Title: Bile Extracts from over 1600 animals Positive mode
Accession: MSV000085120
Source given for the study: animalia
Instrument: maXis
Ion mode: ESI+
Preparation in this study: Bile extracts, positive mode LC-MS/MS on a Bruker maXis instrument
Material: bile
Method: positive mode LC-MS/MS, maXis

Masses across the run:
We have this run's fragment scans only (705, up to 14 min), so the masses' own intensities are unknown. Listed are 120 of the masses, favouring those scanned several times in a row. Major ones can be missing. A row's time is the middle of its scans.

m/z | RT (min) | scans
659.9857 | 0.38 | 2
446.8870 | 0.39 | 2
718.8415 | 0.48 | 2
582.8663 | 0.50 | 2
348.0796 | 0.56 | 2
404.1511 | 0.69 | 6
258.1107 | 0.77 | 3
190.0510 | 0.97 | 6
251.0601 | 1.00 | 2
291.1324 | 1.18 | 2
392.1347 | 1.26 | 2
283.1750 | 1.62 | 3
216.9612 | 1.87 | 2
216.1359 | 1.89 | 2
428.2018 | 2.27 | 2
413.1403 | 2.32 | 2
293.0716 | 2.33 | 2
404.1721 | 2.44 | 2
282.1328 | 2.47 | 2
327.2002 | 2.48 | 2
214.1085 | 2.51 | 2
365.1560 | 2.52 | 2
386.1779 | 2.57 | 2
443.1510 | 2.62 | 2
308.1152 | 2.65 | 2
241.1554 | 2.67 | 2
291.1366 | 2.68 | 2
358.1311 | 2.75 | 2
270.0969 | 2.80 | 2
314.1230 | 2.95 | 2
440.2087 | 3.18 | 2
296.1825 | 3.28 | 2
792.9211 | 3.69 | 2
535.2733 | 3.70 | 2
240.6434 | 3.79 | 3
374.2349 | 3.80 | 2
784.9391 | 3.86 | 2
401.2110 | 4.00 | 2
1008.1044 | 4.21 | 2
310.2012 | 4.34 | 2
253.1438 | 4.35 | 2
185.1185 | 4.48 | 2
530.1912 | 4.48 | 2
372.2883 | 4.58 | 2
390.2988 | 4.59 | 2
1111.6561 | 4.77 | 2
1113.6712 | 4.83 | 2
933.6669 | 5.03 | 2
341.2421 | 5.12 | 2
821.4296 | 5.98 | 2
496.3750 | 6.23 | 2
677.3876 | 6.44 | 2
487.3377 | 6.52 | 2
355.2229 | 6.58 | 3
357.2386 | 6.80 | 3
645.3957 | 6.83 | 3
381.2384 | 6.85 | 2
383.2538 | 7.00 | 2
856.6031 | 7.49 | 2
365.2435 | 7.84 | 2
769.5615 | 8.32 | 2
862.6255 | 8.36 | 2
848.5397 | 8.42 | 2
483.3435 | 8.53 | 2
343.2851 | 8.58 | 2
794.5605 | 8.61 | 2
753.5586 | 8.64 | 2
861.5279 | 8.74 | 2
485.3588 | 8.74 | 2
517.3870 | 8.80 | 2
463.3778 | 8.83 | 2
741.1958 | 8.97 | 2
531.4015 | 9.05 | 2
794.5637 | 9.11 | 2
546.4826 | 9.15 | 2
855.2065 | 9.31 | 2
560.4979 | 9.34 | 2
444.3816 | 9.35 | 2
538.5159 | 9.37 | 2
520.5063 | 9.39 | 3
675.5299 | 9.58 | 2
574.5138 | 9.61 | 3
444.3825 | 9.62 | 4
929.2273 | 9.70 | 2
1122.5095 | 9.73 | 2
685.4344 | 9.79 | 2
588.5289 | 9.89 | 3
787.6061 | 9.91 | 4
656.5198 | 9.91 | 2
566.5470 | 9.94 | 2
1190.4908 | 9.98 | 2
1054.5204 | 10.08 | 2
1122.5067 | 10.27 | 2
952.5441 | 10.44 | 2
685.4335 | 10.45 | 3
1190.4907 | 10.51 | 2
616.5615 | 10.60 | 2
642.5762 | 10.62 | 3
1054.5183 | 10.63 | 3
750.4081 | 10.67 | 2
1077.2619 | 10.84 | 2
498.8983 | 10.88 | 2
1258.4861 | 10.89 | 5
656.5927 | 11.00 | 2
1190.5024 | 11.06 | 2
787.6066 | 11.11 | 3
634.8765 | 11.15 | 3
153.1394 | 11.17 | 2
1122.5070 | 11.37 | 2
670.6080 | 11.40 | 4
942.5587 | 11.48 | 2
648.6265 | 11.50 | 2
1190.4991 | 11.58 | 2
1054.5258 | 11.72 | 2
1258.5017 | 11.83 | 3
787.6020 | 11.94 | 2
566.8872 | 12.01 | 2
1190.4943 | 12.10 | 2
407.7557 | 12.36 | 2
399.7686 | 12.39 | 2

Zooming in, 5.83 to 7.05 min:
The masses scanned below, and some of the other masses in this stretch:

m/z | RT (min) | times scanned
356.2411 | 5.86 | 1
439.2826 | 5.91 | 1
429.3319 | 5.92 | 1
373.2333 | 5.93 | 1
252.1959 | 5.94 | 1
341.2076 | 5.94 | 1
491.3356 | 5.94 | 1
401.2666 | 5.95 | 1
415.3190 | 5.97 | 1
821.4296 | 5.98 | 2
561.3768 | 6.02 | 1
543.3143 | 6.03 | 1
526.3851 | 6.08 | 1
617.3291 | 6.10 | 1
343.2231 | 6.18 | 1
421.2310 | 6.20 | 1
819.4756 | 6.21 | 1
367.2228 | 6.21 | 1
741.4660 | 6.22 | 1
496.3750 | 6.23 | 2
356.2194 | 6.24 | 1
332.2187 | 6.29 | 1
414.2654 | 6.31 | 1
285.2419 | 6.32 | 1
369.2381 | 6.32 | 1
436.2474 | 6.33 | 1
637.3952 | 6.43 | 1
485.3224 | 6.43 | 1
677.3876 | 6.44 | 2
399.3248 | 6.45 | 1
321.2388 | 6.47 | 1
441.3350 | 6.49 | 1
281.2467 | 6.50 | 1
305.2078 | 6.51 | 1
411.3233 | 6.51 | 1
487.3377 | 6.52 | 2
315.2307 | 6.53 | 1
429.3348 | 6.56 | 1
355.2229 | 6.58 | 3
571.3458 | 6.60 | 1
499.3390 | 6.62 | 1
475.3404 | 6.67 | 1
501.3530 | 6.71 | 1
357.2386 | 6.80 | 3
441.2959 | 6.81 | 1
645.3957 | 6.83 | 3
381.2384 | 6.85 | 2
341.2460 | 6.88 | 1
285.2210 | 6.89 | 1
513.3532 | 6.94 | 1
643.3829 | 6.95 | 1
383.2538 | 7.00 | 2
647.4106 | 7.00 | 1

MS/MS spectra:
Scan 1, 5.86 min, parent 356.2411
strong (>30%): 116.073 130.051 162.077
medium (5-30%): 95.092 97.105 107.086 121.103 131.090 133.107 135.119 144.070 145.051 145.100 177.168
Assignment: Ion formula C19H34NO5+; adduct and structure open.
Peaks: m/z 107.086 C8H11+; m/z 121.103 C9H13+; m/z 130.051 C5H8NO3+; m/z 145.051 C6H9O4+; m/z 145.100 C11H13+; m/z 162.077 C6H12NO4+

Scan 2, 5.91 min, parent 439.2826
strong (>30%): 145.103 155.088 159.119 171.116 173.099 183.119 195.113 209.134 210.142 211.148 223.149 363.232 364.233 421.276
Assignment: Tentative composition C28H39O4+.
Peaks: m/z 145.103 C11H13+; m/z 171.116 C13H15+; m/z 183.119 C14H15+; m/z 209.134 C16H17+; m/z 211.148 C16H19+; m/z 223.149 C17H19+; m/z 363.232 C25H31O2+ loss of C3H8O2; m/z 421.276 C28H37O3+ loss of H2O

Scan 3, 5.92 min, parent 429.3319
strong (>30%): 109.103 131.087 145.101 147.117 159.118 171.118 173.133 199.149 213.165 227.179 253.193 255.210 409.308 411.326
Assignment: [M+H-2H2O]+ of C28H48O5; a weak lead is CC(CCCC(C)C1CCC2C3C(O)CC4CC(O)CCC4(C)C3CC(O)C12C)CC(=O)O or something close to it. Likely class: Steroids and steroid derivatives.
Peaks: m/z 109.103 C8H13+; m/z 131.087 C10H11+; m/z 145.101 C11H13+; m/z 147.117 C11H15+; m/z 159.118 C12H15+; m/z 171.118 C13H15+; m/z 173.133 C13H17+; m/z 199.149 C15H19+; m/z 213.165 C16H21+; m/z 227.179 C17H23+; m/z 255.210 C19H27+; m/z 411.326 C28H43O2+ loss of H2O

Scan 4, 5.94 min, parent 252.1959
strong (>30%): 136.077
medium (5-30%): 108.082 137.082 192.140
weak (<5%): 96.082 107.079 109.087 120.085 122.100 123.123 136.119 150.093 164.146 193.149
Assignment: Tentative composition C15H26NO2+.
Peaks: m/z 108.082 C7H10N+; m/z 136.077 C8H10NO+; m/z 192.140 C12H18NO+ loss of C3H8O

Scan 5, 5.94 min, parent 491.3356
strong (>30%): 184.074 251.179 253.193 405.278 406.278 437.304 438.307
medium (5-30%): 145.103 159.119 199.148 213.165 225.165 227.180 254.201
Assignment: Neutral losses: 3 H2O to 437.304. Formula: undetermined. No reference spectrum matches.

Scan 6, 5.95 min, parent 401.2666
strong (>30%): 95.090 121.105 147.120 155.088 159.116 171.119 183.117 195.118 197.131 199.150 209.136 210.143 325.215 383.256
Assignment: Neutral losses: H2O to 383.256. Formula: undetermined. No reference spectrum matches.

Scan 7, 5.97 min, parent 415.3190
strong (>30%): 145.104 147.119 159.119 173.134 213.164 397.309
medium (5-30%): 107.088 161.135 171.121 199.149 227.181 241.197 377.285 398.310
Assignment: Likely trihydroxycholestanoic acid, CC(CCCC(C)C1CCC2C3C(O)CC4CC(O)CCC4(C)C3CC(O)C12C)C(=O)O or a close isomer (C27H46O5, [M+H-2H2O]+). Likely class: Steroids and steroid derivatives.
Peaks: m/z 147.119 C11H15+; m/z 161.135 C12H17+; m/z 173.134 C13H17+; m/z 199.149 C15H19+; m/z 213.164 C16H21+; m/z 227.181 C17H23+; m/z 241.197 C18H25+; m/z 397.309 C27H41O2+ loss of H2O
Chance of each structure for C27H46O5 [M+H-2H2O]+: 0.20 trihydroxycholestanoic acid, CC(CCCC(C)C1CCC2C3C(O)CC4CC(O)CCC4(C)C3CC(O)C12C)C(=O)O; 0.06 CC(CCCC(C)C1CC(O)C2C3C(O)CC4CC(O)CCC4(C)C3CCC12C)C(=O)O; 0.04 CCC1C(O)C2C(CC(O)C3(C)C(C(C)CC(C)C(=O)O)CCC23)C2(C)CCC(O)CC12; 0.70 something else

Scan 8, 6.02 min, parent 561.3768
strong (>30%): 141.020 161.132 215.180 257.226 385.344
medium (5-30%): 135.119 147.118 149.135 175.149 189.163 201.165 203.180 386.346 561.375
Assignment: Tentative composition C33H53O7+.
Peaks: m/z 141.020 C6H5O4+; m/z 147.118 C11H15+; m/z 161.132 C12H17+; m/z 175.149 C13H19+; m/z 189.163 C14H21+; m/z 201.165 C15H21+; m/z 203.180 C15H23+; m/z 215.180 C16H23+; m/z 257.226 C19H29+; m/z 385.344 C27H45O+; m/z 561.375 C33H53O7+ (precursor)

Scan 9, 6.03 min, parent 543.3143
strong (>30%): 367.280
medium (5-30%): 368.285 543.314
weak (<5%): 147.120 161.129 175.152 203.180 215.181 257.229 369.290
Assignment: Tentative composition C25H49N2NaO7P+. Another ion of the same compound would help confirm this.

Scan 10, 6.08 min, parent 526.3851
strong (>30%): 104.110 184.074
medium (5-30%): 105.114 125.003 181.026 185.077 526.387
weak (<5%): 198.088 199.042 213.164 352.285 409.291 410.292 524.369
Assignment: C26H57NO7P+; most likely C26H56NO7P as [M+H]+. No structure assigned. Likely class: Glycerophospholipids.
Peaks: m/z 181.026 C5H10O5P+; m/z 184.074 C5H15NO4P+; m/z 526.387 C26H57NO7P+ (precursor)
Chance of each structure for C26H56NO7P [M+H]+: 0.14 CCCCCCCCCCCCCCCCOCC(COP(=O)([O-])OCC[N+](C)(C)C)OCCO (in silico); 0.10 1-O-(1-hydroxyoctadecyl)-glycero-3-phosphocholine, CCCCCCCCCCCCCCCCCC(O)OCC(O)COP(=O)([O-])OCC[N+](C)(C)C; 0.09 CCCCCCCCCCCCCCC(CCOCC(O)COP(=O)([O-])OCC[N+](C)(C)C)OC; 0.04 CCCCCCCCCCCCCCCCOCCOCC(O)COP(=O)([O-])OCC[N+](C)(C)C (in silico); 0.63 something else

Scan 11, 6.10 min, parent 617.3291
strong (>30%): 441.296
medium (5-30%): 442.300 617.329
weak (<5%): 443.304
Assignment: Tentative composition C27H54O13P+. Another ion of the same compound would help confirm this.
Peaks: m/z 441.296 C21H46O7P+; m/z 617.329 C27H54O13P+ (precursor)

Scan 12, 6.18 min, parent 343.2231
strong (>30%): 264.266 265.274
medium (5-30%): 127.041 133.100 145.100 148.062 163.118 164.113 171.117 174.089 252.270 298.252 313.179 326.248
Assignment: Tentative composition C20H32NaO3+. This scan alone may not settle the call. Some main peaks are unassigned, so the spectrum may be mixed.

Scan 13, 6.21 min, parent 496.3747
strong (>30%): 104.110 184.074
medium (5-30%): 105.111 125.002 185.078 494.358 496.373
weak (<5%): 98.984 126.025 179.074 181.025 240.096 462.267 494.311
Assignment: Probably LPC O-17:0, C25H54NO6P, as [M+H]+.
Peaks: m/z 125.002 C2H6O4P+; m/z 184.074 C5H15NO4P+; m/z 496.373 C25H55NO6P+ (precursor)

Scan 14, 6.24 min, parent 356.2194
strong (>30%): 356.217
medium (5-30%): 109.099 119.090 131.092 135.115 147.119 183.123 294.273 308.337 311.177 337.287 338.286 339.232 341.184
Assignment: Ion formula C20H31NNaO3+; adduct and structure open. Another ion of the same compound would help confirm this.

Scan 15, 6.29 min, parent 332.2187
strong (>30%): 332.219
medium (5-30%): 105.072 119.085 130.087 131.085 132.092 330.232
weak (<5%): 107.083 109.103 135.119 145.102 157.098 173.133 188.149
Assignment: Low-mass fragments fit 145.102 C11H13+, 109.103 C8H13+. Formula: undetermined. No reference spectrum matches.

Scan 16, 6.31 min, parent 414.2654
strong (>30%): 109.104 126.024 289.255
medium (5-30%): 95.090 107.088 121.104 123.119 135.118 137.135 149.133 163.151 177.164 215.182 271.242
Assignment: Ion formula C22H40NO4S+; adduct and structure open. Some main peaks are unassigned, so the spectrum may be mixed.

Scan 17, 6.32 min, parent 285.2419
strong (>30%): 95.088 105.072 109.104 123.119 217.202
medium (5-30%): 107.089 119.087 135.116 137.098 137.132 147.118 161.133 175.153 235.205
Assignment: Low-mass fragments fit 123.119 C9H15+. Formula: undetermined. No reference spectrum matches.

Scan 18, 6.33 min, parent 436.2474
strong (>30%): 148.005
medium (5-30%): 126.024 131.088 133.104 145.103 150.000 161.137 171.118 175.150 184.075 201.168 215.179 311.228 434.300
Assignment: A weak lead: FA 20:3 amide of taurine, C22H39NO4S, [M+Na]+.
Peaks: m/z 131.088 C7H15S+; m/z 133.104 C7H17S+; m/z 145.103 C11H13+; m/z 161.137 C9H21S+; m/z 171.118 C13H15+; m/z 201.168 C12H25S+

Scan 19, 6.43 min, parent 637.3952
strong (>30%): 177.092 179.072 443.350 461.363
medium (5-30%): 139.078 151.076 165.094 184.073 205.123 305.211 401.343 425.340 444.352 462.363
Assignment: Tentative composition C35H57O10+.
Peaks: m/z 151.076 C9H11O2+; m/z 177.092 C11H13O2+; m/z 179.072 C10H11O3+; m/z 205.123 C13H17O2+; m/z 305.211 C19H29O3+; m/z 401.343 C27H45O2+; m/z 425.340 C29H45O2+; m/z 443.350 C29H47O3+; m/z 461.363 C29H49O4+

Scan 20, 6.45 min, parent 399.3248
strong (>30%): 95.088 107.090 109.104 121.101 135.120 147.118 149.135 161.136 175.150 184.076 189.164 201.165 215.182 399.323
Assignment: Ion C22H43N2O4+; neutral C22H42N2O4, RDBE 3; structure open.
Peaks: m/z 121.101 C9H13+; m/z 147.118 C11H15+; m/z 175.150 C13H19+; m/z 189.164 C14H21+; m/z 201.165 C15H21+; m/z 215.182 C16H23+; m/z 399.323 C22H43N2O4+ (precursor)

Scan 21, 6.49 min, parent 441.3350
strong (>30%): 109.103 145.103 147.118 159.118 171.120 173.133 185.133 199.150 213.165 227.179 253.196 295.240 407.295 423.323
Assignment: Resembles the [M+H-2H2O]+ spectrum of a known compound (COC(=O)C(C)=CCCC(C)C1CCC2C3C(O)CC4CC(O)CCC4(C)C3CC(O)C12C, m/z 427.3207); the precursor differs by +CH2. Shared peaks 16, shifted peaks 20. That gives C29H45O3+. Likely change: one more CH2 (methylated form or homolog). The formula is firmer than the structure.
Peaks: m/z 145.103 C11H13+; m/z 147.118 C11H15+; m/z 159.118 C12H15+; m/z 173.133 C13H17+; m/z 185.133 C14H17+; m/z 199.150 C15H19+; m/z 213.165 C16H21+; m/z 227.179 C17H23+; m/z 253.196 C19H25+; m/z 423.323 C29H43O2+ loss of H2O

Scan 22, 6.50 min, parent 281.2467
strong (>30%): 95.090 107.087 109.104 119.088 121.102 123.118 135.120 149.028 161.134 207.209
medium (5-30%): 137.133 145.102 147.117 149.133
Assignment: Ion formula C18H33O2+; adduct and structure open. Some main peaks are unassigned, so the spectrum may be mixed.

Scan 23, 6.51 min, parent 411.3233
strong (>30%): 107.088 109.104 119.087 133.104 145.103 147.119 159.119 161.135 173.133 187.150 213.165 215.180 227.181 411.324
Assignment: Tentative composition C28H43O2+.
Peaks: m/z 119.087 C9H11+; m/z 145.103 C11H13+; m/z 147.119 C11H15+; m/z 159.119 C12H15+; m/z 173.133 C13H17+; m/z 187.150 C14H19+; m/z 213.165 C16H21+; m/z 215.180 C16H23+; m/z 227.181 C17H23+; m/z 411.324 C28H43O2+ (precursor)

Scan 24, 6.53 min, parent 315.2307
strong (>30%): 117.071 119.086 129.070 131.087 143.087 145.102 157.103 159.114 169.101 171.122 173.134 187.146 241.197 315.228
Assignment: Tentative formulas, best first: C21H31O2+, score 0.69. If C21H31O2+: peaks explained: 241.197 C18H25+, 173.134 C13H17+, 169.101 C13H13+, 157.103 C12H13+, 145.102 C11H13+, 143.087 C11H11+, 131.087 C10H11+, 129.070 C10H9+, 119.086 C9H11+, 117.071 C9H9+. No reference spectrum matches.

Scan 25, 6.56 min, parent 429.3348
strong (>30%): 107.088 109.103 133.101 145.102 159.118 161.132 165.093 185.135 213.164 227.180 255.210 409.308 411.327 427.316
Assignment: [M+H-2H2O]+ of C28H48O5; a weak lead is CC(CCCC(C)C1CCC2C3C(O)CC4CC(O)CCC4(C)C3CC(O)C12C)CC(=O)O or something close to it. Likely class: Steroids and steroid derivatives.
Peaks: m/z 133.101 C10H13+; m/z 145.102 C11H13+; m/z 159.118 C12H15+; m/z 161.132 C12H17+; m/z 165.093 C10H13O2+; m/z 185.135 C14H17+; m/z 213.164 C16H21+; m/z 227.180 C17H23+; m/z 255.210 C19H27+; m/z 411.327 C28H43O2+ loss of H2O

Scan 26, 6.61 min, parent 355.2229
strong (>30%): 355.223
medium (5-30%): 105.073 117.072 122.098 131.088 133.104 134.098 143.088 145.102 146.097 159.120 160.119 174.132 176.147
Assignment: Low-mass fragments fit 146.097 C10H12N+, 145.102 C11H13+, 122.098 C8H12N+. Formula: undetermined. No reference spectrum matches.

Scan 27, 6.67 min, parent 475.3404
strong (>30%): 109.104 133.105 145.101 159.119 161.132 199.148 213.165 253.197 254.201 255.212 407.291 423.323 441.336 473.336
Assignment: Tentative composition C29H47O5+.

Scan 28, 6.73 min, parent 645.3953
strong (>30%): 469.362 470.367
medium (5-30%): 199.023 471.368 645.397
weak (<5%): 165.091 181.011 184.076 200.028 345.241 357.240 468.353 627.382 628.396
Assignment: Tentative formulas, best first: C32H57N2O11+, score 0.11. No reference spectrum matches.

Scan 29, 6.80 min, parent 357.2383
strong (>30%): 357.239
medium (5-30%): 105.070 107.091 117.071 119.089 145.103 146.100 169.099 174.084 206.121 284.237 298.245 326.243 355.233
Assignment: Low-mass fragments fit 117.071 C9H9+, 105.070 C8H9+. Formula: undetermined. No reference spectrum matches.

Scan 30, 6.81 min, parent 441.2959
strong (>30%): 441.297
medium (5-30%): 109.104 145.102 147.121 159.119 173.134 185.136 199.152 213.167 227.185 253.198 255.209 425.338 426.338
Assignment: Low-mass fragments fit 173.134 C13H17+, 145.102 C11H13+. Formula: undetermined. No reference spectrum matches.

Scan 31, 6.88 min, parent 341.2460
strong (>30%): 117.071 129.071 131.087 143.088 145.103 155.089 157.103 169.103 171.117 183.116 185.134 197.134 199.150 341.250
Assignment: Ion formula C23H33O2+; adduct and structure open. This scan alone may not settle the call.
Peaks: m/z 117.071 C9H9+; m/z 129.071 C10H9+; m/z 131.087 C10H11+; m/z 145.103 C11H13+; m/z 157.103 C12H13+; m/z 171.117 C13H15+; m/z 185.134 C14H17+; m/z 197.134 C15H17+; m/z 199.150 C15H19+; m/z 341.250 C23H33O2+ (precursor)

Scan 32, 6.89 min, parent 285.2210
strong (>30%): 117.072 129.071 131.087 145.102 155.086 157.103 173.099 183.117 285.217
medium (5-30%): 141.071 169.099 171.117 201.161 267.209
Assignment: Tentative formulas, best first: C20H29O+, score 0.88. If C20H29O+: assigned product ions: 183.117 C14H15+, 171.117 C13H15+, 157.103 C12H13+, 155.086 C12H11+, 145.102 C11H13+, 141.071 C11H9+, 131.087 C10H11+, 129.071 C10H9+. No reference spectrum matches.

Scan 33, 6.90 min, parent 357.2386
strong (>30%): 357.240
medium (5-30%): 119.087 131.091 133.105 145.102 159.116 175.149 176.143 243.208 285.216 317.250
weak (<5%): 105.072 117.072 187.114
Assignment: Low-mass fragments fit 145.102 C11H13+, 119.087 C9H11+. Formula: undetermined. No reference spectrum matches.

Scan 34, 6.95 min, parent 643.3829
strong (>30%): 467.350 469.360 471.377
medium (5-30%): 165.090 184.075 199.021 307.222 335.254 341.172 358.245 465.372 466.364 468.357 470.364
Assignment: Tentative composition C35H56NaO9+. This scan alone may not settle the call.
Peaks: m/z 199.021 C6H8NaO6+; m/z 335.254 C19H36NaO3+; m/z 341.172 C19H26NaO4+; m/z 467.350 C29H48NaO3+
Chance of each structure for C35H56O9 [M+Na]+: 0.22 CC(=O)OCC(CCCC(C)C1CCC2C3C(OC(C)=O)CC4CC(OC(C)=O)CCC4(C)C3CC(O)C12C)COC(C)=O; 0.78 something else

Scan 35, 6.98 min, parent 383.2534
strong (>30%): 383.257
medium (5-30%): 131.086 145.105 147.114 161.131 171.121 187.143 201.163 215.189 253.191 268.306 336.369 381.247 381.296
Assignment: Tentative composition C25H35O3+. This scan alone may not settle the call. Some main peaks are unassigned, so the spectrum may be mixed.

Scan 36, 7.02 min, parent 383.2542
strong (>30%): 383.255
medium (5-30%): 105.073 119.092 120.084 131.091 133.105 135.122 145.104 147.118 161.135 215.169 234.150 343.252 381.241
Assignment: Formula: undetermined. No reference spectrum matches.

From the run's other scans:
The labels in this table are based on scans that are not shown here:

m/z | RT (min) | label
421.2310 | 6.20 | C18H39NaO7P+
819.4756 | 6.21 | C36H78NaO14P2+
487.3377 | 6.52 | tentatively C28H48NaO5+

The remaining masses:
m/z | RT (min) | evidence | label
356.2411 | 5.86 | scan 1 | C19H34NO5+
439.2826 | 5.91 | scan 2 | tentatively C28H39O4+
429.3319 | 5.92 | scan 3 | tentatively CC(CCCC(C)C1CCC2C3C(O)CC4CC(O)CCC4(C)C3CC(O)C12C)CC(=O)O or an isomer, C28H48O5 [M+H-2H2O]+
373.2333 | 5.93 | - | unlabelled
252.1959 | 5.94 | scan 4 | tentatively C15H26NO2+
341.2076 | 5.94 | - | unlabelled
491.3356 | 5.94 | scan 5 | unlabelled
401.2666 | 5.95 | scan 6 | unlabelled
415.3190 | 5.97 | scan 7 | likely trihydroxycholestanoic acid or an isomer, C27H46O5 [M+H-2H2O]+
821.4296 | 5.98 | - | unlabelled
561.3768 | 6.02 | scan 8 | tentatively C33H53O7+
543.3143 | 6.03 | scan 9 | tentatively C25H49N2NaO7P+
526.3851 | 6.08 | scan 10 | probably C26H56NO7P [M+H]+
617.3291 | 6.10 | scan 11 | tentatively C27H54O13P+
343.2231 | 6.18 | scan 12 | tentatively C20H32NaO3+ (the spectrum may be mixed)
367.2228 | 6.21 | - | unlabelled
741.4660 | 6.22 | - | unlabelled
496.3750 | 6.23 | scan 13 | likely LPC O-17:0, C25H54NO6P [M+H]+
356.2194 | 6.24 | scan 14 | probably C20H31NNaO3+
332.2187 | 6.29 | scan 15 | unlabelled
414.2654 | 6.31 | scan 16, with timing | probably [M+H]+ of the molecule that gives 436.2474 (tentatively FA 20:3 amide of taurine)
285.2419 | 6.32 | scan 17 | unlabelled
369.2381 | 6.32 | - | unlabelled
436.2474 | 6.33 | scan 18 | tentatively FA 20:3 amide of taurine, C22H39NO4S [M+Na]+
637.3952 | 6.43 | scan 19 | tentatively C35H57O10+
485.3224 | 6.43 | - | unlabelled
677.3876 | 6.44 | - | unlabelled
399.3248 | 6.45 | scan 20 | C22H43N2O4+
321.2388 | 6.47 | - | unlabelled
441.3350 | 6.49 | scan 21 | C29H45O3+
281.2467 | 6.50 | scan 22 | probably C18H33O2+ (the spectrum may be mixed)
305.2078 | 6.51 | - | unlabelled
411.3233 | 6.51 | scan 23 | tentatively C28H43O2+
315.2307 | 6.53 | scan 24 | unlabelled
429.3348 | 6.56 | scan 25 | tentatively CC(CCCC(C)C1CCC2C3C(O)CC4CC(O)CCC4(C)C3CC(O)C12C)CC(=O)O or an isomer, C28H48O5 [M+H-2H2O]+
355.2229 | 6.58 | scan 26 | unlabelled
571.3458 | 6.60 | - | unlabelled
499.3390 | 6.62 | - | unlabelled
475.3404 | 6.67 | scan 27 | tentatively C29H47O5+
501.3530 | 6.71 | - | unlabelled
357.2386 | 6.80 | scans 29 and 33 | unlabelled
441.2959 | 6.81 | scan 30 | unlabelled
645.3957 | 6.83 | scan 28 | unlabelled
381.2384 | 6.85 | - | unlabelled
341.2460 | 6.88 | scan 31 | probably C23H33O2+
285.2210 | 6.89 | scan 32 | unlabelled
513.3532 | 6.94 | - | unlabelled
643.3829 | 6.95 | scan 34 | tentatively C35H56NaO9+
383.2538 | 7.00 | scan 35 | tentatively C25H35O3+ (the spectrum may be mixed)
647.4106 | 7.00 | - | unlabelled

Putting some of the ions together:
- At 6.33 min, 2 masses probably come from one molecule, tentatively FA 20:3 amide of taurine (C22H39NO4S): 436.2474 [M+Na]+ and 414.2654 [M+H]+.